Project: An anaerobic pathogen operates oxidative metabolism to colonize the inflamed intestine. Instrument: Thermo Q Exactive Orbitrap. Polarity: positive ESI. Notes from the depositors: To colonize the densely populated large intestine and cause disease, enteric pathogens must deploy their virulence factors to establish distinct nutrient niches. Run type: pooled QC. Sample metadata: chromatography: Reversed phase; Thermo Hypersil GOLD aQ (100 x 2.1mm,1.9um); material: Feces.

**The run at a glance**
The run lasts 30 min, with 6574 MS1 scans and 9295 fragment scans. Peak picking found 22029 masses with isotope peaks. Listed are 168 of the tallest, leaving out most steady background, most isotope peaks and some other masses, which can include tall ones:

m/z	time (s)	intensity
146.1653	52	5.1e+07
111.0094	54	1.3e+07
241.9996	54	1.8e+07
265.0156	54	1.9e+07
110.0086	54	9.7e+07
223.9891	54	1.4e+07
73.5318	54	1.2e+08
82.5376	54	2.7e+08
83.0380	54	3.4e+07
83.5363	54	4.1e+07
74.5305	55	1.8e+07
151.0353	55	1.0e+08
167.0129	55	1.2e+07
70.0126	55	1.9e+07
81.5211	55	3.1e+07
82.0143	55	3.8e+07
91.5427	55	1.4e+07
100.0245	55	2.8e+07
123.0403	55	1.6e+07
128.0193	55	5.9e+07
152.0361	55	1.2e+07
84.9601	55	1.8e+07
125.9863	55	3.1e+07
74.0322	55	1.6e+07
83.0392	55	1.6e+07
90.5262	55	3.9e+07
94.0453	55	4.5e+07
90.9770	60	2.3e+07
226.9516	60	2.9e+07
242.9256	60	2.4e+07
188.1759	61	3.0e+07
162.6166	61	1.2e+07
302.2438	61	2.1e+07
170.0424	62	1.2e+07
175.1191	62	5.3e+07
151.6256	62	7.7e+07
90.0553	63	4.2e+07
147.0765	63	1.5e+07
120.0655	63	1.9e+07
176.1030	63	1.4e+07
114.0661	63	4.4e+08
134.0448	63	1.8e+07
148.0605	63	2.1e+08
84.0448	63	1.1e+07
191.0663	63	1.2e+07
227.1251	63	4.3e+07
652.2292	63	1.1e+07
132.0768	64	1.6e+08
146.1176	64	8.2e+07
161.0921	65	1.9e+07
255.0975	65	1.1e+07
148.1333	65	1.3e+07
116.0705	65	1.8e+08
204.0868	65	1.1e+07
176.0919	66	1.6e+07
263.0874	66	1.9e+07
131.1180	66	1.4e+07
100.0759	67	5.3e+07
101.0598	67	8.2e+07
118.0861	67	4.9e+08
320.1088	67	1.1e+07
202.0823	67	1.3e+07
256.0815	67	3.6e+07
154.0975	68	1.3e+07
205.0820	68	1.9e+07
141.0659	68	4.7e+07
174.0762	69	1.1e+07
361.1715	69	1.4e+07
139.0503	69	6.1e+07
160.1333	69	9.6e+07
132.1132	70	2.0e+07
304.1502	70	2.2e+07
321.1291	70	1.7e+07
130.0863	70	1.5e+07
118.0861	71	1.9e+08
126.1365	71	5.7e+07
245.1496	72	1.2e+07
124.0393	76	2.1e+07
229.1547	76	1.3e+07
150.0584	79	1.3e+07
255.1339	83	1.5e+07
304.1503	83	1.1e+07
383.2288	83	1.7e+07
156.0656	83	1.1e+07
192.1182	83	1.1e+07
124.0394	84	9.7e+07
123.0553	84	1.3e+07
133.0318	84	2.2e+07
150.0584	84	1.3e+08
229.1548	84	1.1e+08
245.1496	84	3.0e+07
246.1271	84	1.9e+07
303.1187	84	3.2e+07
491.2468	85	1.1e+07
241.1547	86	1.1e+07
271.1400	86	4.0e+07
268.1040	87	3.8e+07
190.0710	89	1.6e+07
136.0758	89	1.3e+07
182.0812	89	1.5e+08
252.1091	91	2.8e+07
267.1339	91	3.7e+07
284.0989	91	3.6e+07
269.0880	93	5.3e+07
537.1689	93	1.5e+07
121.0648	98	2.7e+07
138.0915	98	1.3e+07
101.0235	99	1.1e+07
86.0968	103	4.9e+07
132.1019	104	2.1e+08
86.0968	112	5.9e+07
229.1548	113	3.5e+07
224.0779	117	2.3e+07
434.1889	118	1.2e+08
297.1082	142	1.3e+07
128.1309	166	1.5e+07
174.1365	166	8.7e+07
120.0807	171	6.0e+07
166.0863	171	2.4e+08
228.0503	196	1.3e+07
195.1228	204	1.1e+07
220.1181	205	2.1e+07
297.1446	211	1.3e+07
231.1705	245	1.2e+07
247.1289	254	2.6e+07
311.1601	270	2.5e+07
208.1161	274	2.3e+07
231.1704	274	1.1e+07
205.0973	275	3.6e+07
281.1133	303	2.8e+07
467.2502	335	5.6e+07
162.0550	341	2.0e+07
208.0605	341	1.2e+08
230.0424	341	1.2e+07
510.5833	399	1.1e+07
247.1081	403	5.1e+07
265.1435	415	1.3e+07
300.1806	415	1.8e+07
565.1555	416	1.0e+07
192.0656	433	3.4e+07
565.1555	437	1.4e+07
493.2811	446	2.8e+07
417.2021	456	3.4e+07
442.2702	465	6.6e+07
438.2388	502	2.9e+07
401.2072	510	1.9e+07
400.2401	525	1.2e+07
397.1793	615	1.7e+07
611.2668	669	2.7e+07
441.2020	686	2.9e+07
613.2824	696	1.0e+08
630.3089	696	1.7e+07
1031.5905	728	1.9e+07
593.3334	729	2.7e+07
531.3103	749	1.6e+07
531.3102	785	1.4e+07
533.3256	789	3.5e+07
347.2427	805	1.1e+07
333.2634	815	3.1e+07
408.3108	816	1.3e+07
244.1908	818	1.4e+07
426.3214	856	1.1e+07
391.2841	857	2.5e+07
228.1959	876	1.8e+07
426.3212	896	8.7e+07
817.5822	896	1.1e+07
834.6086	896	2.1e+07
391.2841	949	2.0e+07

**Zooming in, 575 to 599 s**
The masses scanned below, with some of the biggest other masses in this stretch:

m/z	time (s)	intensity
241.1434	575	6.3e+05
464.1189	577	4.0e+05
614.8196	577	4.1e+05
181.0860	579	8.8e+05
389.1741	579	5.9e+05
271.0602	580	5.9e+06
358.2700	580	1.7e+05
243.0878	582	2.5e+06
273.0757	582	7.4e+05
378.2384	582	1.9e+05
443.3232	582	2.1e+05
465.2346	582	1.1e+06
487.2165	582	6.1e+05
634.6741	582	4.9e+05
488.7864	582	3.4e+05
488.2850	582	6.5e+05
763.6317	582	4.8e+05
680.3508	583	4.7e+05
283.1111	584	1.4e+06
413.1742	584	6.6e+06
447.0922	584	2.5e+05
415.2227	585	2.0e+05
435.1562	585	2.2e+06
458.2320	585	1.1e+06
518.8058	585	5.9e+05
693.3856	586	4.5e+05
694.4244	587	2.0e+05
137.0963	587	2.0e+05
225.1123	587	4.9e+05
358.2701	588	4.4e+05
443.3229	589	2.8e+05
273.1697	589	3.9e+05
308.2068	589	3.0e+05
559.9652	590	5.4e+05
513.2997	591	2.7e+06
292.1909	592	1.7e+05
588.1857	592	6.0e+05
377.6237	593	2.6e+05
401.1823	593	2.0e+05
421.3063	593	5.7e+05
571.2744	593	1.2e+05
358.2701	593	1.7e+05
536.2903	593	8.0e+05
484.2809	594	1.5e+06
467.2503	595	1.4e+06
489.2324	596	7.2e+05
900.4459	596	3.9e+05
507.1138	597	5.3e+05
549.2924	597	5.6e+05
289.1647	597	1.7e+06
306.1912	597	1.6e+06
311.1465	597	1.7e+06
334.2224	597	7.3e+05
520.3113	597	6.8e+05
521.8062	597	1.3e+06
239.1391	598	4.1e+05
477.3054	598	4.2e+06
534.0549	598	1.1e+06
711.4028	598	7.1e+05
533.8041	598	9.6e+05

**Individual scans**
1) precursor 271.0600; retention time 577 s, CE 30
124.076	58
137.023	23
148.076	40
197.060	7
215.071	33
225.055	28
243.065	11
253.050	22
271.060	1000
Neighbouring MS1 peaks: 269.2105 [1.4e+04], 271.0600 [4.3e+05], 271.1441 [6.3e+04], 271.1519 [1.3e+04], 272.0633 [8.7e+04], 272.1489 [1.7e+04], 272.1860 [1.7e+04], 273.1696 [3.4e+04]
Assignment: The ion is C15H11O5+. May be an in-source fragment. (p = 1.00).
Assigned peaks: 137.023 = C7H5O3+ (loss of C8H6O2); 197.060 = C13H9O2+ (loss of C2H2O3); 215.071 = C13H11O3+ (loss of C2O2); 225.055 = C14H9O3+ (loss of CH2O2); 243.065 = C14H11O4+ (loss of CO); 253.050 = C15H9O4+ (loss of H2O); 271.060 = C15H11O5+ precursor

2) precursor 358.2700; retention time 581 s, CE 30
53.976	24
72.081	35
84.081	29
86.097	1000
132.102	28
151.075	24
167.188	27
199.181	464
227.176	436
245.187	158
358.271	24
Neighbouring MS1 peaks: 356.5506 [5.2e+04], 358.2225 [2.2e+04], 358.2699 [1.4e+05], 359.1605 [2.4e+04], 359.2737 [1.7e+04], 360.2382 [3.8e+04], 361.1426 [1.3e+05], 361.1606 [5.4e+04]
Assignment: Ion C18H36N3O4+, likely [M+H]+ of C18H35N3O4; structure open. (p = 0.98).
Assigned peaks: 86.097 = C5H12N+; 199.181 = C11H23N2O+ (loss of C7H13NO3); 227.176 = C12H23N2O2+ (loss of C6H13NO2); 245.187 = C12H25N2O3+ (loss of C6H11NO); 358.271 = C18H36N3O4+ precursor
Possible structures for C18H35N3O4 [M+H]+ (probability): Leu-leu-leu, CC(C)CC(N)C(=O)NC(CC(C)C)C(=O)NC(CC(C)C)C(=O)O, p=0.15; Ile-Ile-Ile, CCC(C)C(N)C(=O)NC(C(=O)NC(C(=O)O)C(C)CC)C(C)CC, p=0.04; none of these, p=0.81

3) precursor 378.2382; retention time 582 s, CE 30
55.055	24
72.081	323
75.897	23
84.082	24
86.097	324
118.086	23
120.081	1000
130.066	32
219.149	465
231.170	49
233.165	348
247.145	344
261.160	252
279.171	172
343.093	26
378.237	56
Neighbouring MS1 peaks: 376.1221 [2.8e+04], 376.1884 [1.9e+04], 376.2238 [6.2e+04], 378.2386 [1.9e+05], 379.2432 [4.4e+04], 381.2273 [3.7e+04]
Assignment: [M+H]+ of C20H31N3O4; a weak lead is Ile-Val-Phe, CCC(C)C(N)C(=O)NC(C(=O)NC(Cc1ccccc1)C(=O)O)C(C)C or something close to it. A better scan would help confirm this. (p = 0.51).
Assigned peaks: 72.081 = C4H10N+; 86.097 = C5H12N+; 120.081 = C8H10N+; 219.149 = C13H19N2O+ (loss of C7H13NO3); 231.170 = C11H23N2O3+ (loss of C9H9NO); 233.165 = C14H21N2O+ (loss of C6H11NO3); 247.145 = C14H19N2O2+ (loss of C6H13NO2); 261.160 = C15H21N2O2+ (loss of C5H11NO2); 279.171 = C15H23N2O3+ (loss of C5H9NO); 378.237 = C20H32N3O4+ precursor
Possible structures for C20H31N3O4 [M+H]+ (probability): Ile-Val-Phe, CCC(C)C(N)C(=O)NC(C(=O)NC(Cc1ccccc1)C(=O)O)C(C)C, p=0.36; Leu-Val-Phe, CC(C)CC(N)C(=O)NC(C(=O)NC(Cc1ccccc1)C(=O)O)C(C)C, p=0.04; none of these, p=0.60

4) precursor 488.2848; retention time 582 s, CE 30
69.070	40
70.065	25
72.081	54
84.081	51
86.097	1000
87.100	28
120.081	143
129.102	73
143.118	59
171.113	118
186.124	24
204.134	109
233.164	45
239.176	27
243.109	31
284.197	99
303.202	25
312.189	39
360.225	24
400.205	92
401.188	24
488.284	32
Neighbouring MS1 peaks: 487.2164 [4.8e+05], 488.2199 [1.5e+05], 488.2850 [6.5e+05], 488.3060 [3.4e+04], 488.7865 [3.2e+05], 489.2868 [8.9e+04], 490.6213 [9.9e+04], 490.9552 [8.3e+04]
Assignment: Low-mass fragments fit 171.113 C8H15N2O2+, 143.118 C7H15N2O+, 129.102 C6H13N2O+, 120.081 C8H10N+, 86.097 C5H12N+, 84.081 C5H10N+, 72.081 C4H10N+. No confident formula. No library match.

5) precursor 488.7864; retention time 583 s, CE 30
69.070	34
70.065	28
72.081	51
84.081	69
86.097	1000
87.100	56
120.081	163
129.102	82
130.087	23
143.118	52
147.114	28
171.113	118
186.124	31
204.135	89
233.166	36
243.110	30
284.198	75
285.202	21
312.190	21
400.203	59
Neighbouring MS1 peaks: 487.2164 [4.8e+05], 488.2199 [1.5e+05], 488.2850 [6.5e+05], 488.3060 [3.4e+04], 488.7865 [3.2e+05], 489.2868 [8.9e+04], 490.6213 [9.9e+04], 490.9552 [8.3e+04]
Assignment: Low-mass fragments fit 171.113 C8H15N2O2+, 143.118 C7H15N2O+, 129.102 C6H13N2O+, 120.081 C8H10N+, 86.097 C5H12N+, 72.081 C4H10N+. No confident formula. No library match. The spectrum may be mixed.

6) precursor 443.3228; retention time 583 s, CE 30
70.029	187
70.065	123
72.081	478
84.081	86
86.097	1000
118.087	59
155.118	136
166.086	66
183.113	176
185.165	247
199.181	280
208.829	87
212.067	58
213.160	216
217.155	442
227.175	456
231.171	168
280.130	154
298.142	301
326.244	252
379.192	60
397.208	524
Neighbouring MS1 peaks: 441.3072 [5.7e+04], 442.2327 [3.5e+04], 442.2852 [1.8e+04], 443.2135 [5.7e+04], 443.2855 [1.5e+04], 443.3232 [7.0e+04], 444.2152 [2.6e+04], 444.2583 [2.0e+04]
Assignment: Ion C22H43N4O5+, likely [M+H]+ of C22H42N4O5; structure open. (p = 0.90) Class: Polypeptides. The spectrum may be mixed.
Assigned peaks: 70.029 = C3H4NO+; 70.065 = C4H8N+; 72.081 = C4H10N+; 84.081 = C5H10N+; 86.097 = C5H12N+; 118.087 = C5H12NO2+; 155.118 = C8H15N2O+; 166.086 = C9H12NO2+; 183.113 = C9H15N2O2+; 185.165 = C10H21N2O+; 199.181 = C11H23N2O+; 212.067 = C8H10N3O4+; 213.160 = C11H21N2O2+; 217.155 = C10H21N2O3+; 227.175 = C12H23N2O2+; 231.171 = C11H23N2O3+; 326.244 = C17H32N3O3+ (loss of C5H11NO2)

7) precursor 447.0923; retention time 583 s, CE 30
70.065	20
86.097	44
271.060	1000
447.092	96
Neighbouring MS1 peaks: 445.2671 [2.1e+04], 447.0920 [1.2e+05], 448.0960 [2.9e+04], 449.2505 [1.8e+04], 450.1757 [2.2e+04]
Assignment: Ion C21H19O11+, likely [M+H]+ of C21H18O11; structure open. (p = 0.86).
Assigned peaks: 271.060 = C15H11O5+ (loss of C6H8O6); 447.092 = C21H19O11+ precursor

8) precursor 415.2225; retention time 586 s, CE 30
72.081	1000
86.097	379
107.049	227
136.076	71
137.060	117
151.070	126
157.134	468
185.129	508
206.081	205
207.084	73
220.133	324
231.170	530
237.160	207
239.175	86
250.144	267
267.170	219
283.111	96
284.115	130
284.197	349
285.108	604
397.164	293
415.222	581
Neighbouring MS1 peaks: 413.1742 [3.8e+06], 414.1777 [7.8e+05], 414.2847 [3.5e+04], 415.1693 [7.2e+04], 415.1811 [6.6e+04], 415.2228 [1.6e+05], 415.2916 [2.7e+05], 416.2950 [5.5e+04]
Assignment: Low-mass fragments fit 157.134 C8H17N2O+, 137.060 C8H9O2+, 136.076 C8H10NO+, 107.049 C7H7O+, 86.097 C5H12N+, 72.081 C4H10N+. No confident formula. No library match. The spectrum may be mixed.

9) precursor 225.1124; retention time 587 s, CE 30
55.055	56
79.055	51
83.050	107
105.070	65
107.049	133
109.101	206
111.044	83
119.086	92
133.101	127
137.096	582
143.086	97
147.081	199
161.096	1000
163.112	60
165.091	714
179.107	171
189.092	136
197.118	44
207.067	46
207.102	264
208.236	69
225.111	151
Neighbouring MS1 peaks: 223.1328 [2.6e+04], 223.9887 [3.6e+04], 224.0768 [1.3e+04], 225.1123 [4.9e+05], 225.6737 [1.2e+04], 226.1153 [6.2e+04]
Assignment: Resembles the [M+H]+ spectrum of Hydroxyphenyllactic acid (O=C(O)C(O)Cc1ccc(O)cc1, m/z 183.0652); the precursor differs by +C3H6. Ion C12H17O4+, neutral C12H16O4. The scaffold is a hypothesis.
Assigned peaks: 79.055 = C6H7+ (loss of C6H10O4); 107.049 = C7H7O+ (loss of C5H10O3); 109.101 = C8H13+ (loss of C4H4O4); 133.101 = C10H13+ (loss of C2H4O4); 137.096 = C9H13O+ (loss of C3H4O3); 147.081 = C10H11O+ (loss of C2H6O3); 161.096 = C11H13O+ (loss of CH2O2 + H2O); 165.091 = C10H13O2+ (loss of C2H4O2); 179.107 = C11H15O2+ (loss of CH2O2); 189.092 = C12H13O2+ (loss of 2 H2O); 207.102 = C12H15O3+ (loss of H2O); 225.111 = C12H17O4+ precursor

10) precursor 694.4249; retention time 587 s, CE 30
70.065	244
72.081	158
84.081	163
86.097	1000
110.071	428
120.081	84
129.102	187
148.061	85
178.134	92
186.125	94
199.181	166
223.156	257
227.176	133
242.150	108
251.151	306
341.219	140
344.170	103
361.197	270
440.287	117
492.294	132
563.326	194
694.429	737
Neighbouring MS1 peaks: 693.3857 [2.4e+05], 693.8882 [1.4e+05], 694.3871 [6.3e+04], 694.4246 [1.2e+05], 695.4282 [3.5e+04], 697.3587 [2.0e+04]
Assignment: Ion C32H56N9O8+, likely [M+H]+ of C32H55N9O8; structure open. (p = 0.86) The spectrum may be mixed.
Assigned peaks: 70.065 = C4H8N+; 72.081 = C4H10N+; 84.081 = C5H10N+; 86.097 = C5H12N+; 110.071 = C5H8N3+; 120.081 = C8H10N+; 129.102 = C6H13N2O+; 148.061 = C5H10NO4+; 178.134 = C10H16N3+; 186.125 = C8H16N3O2+; 199.181 = C11H23N2O+; 223.156 = C11H19N4O+; 227.176 = C12H23N2O2+; 242.150 = C11H20N3O3+; 251.151 = C12H19N4O2+; 344.170 = C16H26NO7+; 361.197 = C16H29N2O7+; 440.287 = C21H38N5O5+; 492.294 = C23H38N7O5+; 694.429 = C32H56N9O8+ precursor

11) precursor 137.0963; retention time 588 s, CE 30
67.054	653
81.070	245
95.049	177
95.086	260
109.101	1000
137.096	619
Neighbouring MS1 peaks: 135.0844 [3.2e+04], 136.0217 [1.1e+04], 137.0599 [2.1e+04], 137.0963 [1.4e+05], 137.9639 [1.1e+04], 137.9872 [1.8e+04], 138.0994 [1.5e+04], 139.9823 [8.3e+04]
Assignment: The ion is C9H13O+. (p = 1.00).
Assigned peaks: 67.054 = C5H7+ (loss of C4H6O); 81.070 = C6H9+ (loss of C3H4O); 95.049 = C6H7O+ (loss of C3H6); 95.086 = C7H11+ (loss of C2H2O); 109.101 = C8H13+ (loss of CO); 137.096 = C9H13O+ precursor

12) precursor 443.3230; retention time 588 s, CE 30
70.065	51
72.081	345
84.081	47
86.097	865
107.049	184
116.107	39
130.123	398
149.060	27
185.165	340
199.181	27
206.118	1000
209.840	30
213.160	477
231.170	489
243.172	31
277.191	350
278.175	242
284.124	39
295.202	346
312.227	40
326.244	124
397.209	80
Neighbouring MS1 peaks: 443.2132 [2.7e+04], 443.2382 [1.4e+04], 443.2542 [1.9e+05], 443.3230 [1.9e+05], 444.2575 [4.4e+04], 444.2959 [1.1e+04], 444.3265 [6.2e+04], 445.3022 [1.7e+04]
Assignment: Ion C22H43N4O5+, likely [M+H]+ of C22H42N4O5; structure open. (p = 0.96).
Assigned peaks: 70.065 = C4H8N+; 72.081 = C4H10N+; 84.081 = C5H10N+; 86.097 = C5H12N+; 107.049 = C7H7O+; 130.123 = C7H16NO+; 185.165 = C10H21N2O+; 206.118 = C12H16NO2+; 213.160 = C11H21N2O2+; 231.170 = C11H23N2O3+; 295.202 = C16H27N2O3+ (loss of C6H16N2O2); 326.244 = C17H32N3O3+ (loss of C5H11NO2)

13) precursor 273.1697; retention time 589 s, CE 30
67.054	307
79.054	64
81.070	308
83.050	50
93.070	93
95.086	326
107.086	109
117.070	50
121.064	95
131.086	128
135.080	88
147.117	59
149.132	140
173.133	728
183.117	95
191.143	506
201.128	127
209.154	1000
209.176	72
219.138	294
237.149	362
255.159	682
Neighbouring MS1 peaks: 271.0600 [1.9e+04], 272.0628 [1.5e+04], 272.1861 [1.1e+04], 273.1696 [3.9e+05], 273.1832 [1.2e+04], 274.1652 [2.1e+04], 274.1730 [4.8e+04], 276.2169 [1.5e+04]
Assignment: Ion C14H25O5+, likely [M+H]+ of C14H24O5; structure open. (p = 0.98).
Assigned peaks: 67.054 = C5H7+; 79.054 = C6H7+ (loss of C8H18O5); 81.070 = C6H9+ (loss of C8H16O5); 83.050 = C5H7O+ (loss of C9H18O4); 93.070 = C7H9+ (loss of C7H16O5); 95.086 = C7H11+ (loss of C7H14O5); 107.086 = C8H11+ (loss of C6H14O5); 117.070 = C9H9+; 121.064 = C8H9O+; 131.086 = C10H11+; 135.080 = C9H11O+; 147.117 = C11H15+; 149.132 = C11H17+ (loss of C3H8O5); 173.133 = C13H17+; 183.117 = C14H15+; 191.143 = C13H19O+; 201.128 = C14H17O+; 209.154 = C13H21O2+ (loss of CH2O2 + H2O); 219.138 = C14H19O2+ (loss of 3 H2O); 237.149 = C14H21O3+ (loss of 2 H2O); 255.159 = C14H23O4+ (loss of H2O)

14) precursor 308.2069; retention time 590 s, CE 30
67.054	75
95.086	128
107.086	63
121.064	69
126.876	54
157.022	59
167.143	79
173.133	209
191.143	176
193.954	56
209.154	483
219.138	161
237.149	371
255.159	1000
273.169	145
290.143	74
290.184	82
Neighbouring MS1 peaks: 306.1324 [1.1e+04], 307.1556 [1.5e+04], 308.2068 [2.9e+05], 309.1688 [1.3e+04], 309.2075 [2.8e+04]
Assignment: Ion C14H30NO6+, likely [M+NH4]+ of C14H26O6; structure open. (p = 0.96).
Assigned peaks: 67.054 = C5H7+; 95.086 = C7H11+; 107.086 = C8H11+; 167.143 = C11H19O+; 173.133 = C13H17+; 191.143 = C13H19O+; 209.154 = C13H21O2+; 219.138 = C14H19O2+; 237.149 = C14H21O3+; 255.159 = C14H23O4+ (loss of 2 H2O + NH3); 273.169 = C14H25O5+ (loss of H2O + NH3)

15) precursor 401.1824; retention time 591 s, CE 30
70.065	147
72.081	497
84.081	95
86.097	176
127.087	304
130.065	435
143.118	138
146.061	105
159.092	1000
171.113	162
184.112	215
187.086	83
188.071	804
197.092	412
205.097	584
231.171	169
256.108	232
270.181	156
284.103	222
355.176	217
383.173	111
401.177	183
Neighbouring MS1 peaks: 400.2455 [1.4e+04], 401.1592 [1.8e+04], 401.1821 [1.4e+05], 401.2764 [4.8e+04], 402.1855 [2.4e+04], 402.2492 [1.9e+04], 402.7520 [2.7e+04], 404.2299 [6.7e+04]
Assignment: Ion C20H25N4O5+, likely [M+H]+ of C20H24N4O5; structure open. (p = 0.82).
Assigned peaks: 70.065 = C4H8N+; 72.081 = C4H10N+; 84.081 = C5H10N+; 86.097 = C5H12N+; 127.087 = C6H11N2O+; 130.065 = C9H8N+; 143.118 = C7H15N2O+; 146.061 = C9H8NO+; 159.092 = C10H11N2+; 171.113 = C8H15N2O2+; 184.112 = C13H14N+; 187.086 = C11H11N2O+; 188.071 = C11H10NO2+; 197.092 = C9H13N2O3+; 205.097 = C11H13N2O2+ (loss of C9H12N2O3); 256.108 = C14H14N3O2+ (loss of C6H11NO3); 284.103 = C15H14N3O3+ (loss of C5H11NO2); 355.176 = C19H23N4O3+ (loss of CH2O2); 383.173 = C20H23N4O4+ (loss of H2O)

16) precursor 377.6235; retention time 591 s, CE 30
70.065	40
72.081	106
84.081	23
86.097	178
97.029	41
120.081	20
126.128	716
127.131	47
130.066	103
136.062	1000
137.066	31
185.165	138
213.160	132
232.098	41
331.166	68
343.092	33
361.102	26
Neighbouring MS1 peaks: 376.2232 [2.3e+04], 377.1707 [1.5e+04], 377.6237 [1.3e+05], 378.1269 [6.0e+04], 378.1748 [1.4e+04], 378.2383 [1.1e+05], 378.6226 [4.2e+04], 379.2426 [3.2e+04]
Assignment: Low-mass fragments fit 136.062 C5H6N5+, 126.128 C8H16N+, 86.097 C5H12N+, 72.081 C4H10N+. No confident formula. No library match. The spectrum may be mixed.

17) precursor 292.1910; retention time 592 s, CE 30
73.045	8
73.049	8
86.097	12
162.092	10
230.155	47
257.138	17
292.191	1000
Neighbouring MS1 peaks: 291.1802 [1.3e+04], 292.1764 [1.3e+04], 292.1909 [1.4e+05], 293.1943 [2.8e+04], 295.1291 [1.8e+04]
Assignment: Tentative composition C17H26NO3+. (p = 0.84).
Assigned peaks: 86.097 = C5H12N+; 162.092 = C10H12NO+ (loss of C7H14O2); 230.155 = C15H20NO+ (loss of C2H6O2); 292.191 = C17H26NO3+ precursor

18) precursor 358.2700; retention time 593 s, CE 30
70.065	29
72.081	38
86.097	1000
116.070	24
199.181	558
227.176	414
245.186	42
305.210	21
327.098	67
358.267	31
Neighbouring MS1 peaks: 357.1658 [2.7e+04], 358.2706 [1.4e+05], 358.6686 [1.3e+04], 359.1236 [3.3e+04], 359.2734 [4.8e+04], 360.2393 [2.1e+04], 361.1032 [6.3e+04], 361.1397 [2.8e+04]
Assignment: Ion C18H36N3O4+, likely [M+H]+ of C18H35N3O4; structure open. (p = 0.98).
Assigned peaks: 86.097 = C5H12N+; 199.181 = C11H23N2O+ (loss of C7H13NO3); 227.176 = C12H23N2O2+ (loss of C6H13NO2); 245.186 = C12H25N2O3+ (loss of C6H11NO); 358.267 = C18H36N3O4+ precursor
Possible structures for C18H35N3O4 [M+H]+ (probability): Leu-leu-leu, CC(C)CC(N)C(=O)NC(CC(C)C)C(=O)NC(CC(C)C)C(=O)O, p=0.15; Ile-Ile-Ile, CCC(C)C(N)C(=O)NC(C(=O)NC(C(=O)O)C(C)CC)C(C)CC, p=0.04; none of these, p=0.81

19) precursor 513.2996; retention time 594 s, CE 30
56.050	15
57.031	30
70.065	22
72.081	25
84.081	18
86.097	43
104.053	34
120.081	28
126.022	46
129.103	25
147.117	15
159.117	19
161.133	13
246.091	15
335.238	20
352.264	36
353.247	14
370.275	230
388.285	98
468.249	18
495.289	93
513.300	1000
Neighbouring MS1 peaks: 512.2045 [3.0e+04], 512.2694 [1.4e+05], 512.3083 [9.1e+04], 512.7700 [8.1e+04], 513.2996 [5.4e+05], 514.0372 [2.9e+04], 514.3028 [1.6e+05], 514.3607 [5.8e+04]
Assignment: Ion C26H45N2O6S+, likely [M+H]+ of C26H44N2O6S; structure open. (p = 0.75).
Assigned peaks: 56.050 = C3H6N+; 70.065 = C4H8N+; 72.081 = C4H10N+; 84.081 = C5H10N+; 86.097 = C5H12N+; 104.053 = C4H10NS+; 120.081 = C8H10N+; 126.022 = C2H8NO3S+; 129.103 = C6H13N2O+; 147.117 = C11H15+; 159.117 = C12H15+; 161.133 = C12H17+; 335.238 = C24H31O+; 352.264 = C24H34NO+; 370.275 = C24H36NO2+; 388.285 = C24H38NO3+ (loss of C2H7NO3S); 495.289 = C26H43N2O5S+ (loss of H2O); 513.300 = C26H45N2O6S+ precursor

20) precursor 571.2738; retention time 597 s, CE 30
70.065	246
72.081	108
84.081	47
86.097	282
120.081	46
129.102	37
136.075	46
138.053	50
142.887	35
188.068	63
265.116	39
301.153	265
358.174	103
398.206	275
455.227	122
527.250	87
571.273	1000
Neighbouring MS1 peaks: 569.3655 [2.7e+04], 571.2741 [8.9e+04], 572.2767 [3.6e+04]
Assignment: Tentative composition C27H40N4NaO8+. Another ion of the same compound would help confirm this. (p = 0.70).
Assigned peaks: 70.065 = C4H8N+; 72.081 = C4H10N+; 84.081 = C5H10N+; 86.097 = C5H12N+; 120.081 = C8H10N+; 129.102 = C6H13N2O+; 136.075 = C8H10NO+; 138.053 = C5H9NNaO2+; 188.068 = C9H11NNaO2+; 265.116 = C11H18N2NaO4+; 301.153 = C15H22N2NaO3+; 358.174 = C17H25N3NaO4+; 398.206 = C20H29N3NaO4+ (loss of C7H11NO4); 455.227 = C22H32N4NaO5+ (loss of C5H8O3); 571.273 = C27H40N4NaO8+ precursor

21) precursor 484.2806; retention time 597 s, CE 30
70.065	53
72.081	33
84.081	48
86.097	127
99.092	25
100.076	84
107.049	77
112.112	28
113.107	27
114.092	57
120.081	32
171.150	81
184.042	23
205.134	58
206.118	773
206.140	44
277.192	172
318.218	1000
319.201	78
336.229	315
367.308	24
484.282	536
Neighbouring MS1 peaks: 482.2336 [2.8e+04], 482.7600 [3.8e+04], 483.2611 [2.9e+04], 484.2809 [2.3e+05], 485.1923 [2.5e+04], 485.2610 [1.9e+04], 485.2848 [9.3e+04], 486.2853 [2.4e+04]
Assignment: Tentatively CC(=O)NCCCCN(CCCNC(=O)CCc1ccc(O)cc1)C(=O)CCc1ccc(O)cc1 (C27H37N3O5, [M+H]+). (p = 0.65).
Assigned peaks: 70.065 = C4H8N+; 84.081 = C5H10N+; 86.097 = C5H12N+; 100.076 = C5H10NO+; 107.049 = C7H7O+; 114.092 = C6H12NO+; 171.150 = C9H19N2O+; 205.134 = C12H17N2O+; 206.118 = C12H16NO2+; 206.140 = C9H20NO4+; 277.192 = C16H25N2O2+; 318.218 = C18H28N3O2+ (loss of C9H10O3); 319.201 = C18H27N2O3+ (loss of C9H11NO2); 336.229 = C18H30N3O3+ (loss of C9H8O2); 484.282 = C27H38N3O5+ precursor
Possible structures for C27H37N3O5 [M+H]+ (probability): CC(=O)NCCCCN(CCCNC(=O)CCc1ccc(O)cc1)C(=O)CCc1ccc(O)cc1, p=0.65; none of these, p=0.35

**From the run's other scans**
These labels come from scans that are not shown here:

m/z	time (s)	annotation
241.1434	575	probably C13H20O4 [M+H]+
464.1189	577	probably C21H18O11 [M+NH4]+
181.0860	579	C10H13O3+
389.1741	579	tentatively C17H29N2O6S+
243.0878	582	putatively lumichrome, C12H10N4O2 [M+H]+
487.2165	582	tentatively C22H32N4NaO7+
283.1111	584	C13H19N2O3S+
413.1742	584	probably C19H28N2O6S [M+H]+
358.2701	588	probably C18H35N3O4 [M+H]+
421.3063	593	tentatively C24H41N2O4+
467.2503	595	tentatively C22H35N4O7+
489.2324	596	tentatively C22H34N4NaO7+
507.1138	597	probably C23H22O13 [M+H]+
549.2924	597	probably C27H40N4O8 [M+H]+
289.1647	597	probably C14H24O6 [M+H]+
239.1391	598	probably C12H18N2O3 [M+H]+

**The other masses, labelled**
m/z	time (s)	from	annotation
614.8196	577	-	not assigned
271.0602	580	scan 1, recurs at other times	C15H11O5+ (perhaps background, or a peak's tail)
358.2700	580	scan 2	probably C18H35N3O4 [M+H]+
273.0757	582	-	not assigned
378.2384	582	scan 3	tentatively Ile-Val-Phe or an isomer, C20H31N3O4 [M+H]+
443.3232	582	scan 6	probably C22H42N4O5 [M+H]+ (the spectrum may be mixed)
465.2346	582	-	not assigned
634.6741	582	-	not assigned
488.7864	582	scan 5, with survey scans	probably an isotope peak of 488.2850
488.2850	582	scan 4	not assigned
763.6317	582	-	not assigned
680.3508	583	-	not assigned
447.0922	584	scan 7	probably C21H18O11 [M+H]+
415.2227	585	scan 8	not assigned
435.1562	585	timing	probably [M+Na]+ of the molecule that gives 413.1742 (C19H28N2O6S)
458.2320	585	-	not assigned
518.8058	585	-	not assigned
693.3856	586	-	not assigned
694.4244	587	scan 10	probably C32H55N9O8 [M+H]+ (the spectrum may be mixed)
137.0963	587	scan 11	C9H13O+
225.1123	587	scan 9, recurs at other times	probably C12H16O4 [M+H]+ (perhaps background, or a peak's tail)
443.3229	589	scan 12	probably C22H42N4O5 [M+H]+
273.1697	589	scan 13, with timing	probably [M+H-H2O]+ of the molecule that gives 308.2068 (C14H26O6)
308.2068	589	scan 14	probably C14H26O6 [M+NH4]+
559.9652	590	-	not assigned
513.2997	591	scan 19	probably C26H44N2O6S [M+H]+
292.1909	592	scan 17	tentatively C17H26NO3+
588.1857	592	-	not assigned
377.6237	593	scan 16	not assigned
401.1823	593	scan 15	probably C20H24N4O5 [M+H]+
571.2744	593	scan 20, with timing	probably [M+Na]+ of the molecule that gives 549.2924 (C27H40N4O8)
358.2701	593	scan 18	probably C18H35N3O4 [M+H]+
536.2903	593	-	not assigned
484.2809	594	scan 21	tentatively CC(=O)NCCCCN(CCCNC(=O)CCc1ccc(O)cc1)C(=O)CCc1ccc(O)cc1, C27H37N3O5 [M+H]+
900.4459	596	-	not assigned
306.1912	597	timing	probably [M+NH4]+ of the molecule that gives 289.1647 (C14H24O6)
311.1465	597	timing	probably [M+Na]+ of the molecule that gives 289.1647 (C14H24O6)
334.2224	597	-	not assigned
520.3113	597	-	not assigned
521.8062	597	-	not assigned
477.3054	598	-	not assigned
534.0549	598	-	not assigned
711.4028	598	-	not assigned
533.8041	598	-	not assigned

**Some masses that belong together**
- At 584 s, 2 masses probably come from one molecule, C19H28N2O6S: 413.1742 [M+H]+ and 435.1562 [M+Na]+.
- At 589 s, 2 masses probably come from one molecule, C14H26O6: 308.2068 [M+NH4]+ and 273.1697 [M+H-H2O]+.
- At 597 s, 2 masses probably come from one molecule, C27H40N4O8: 549.2924 [M+H]+ and 571.2744 [M+Na]+.
- At 597 s, 3 masses probably come from one molecule, C14H24O6: 289.1647 [M+H]+, 311.1465 [M+Na]+ and 306.1912 [M+NH4]+.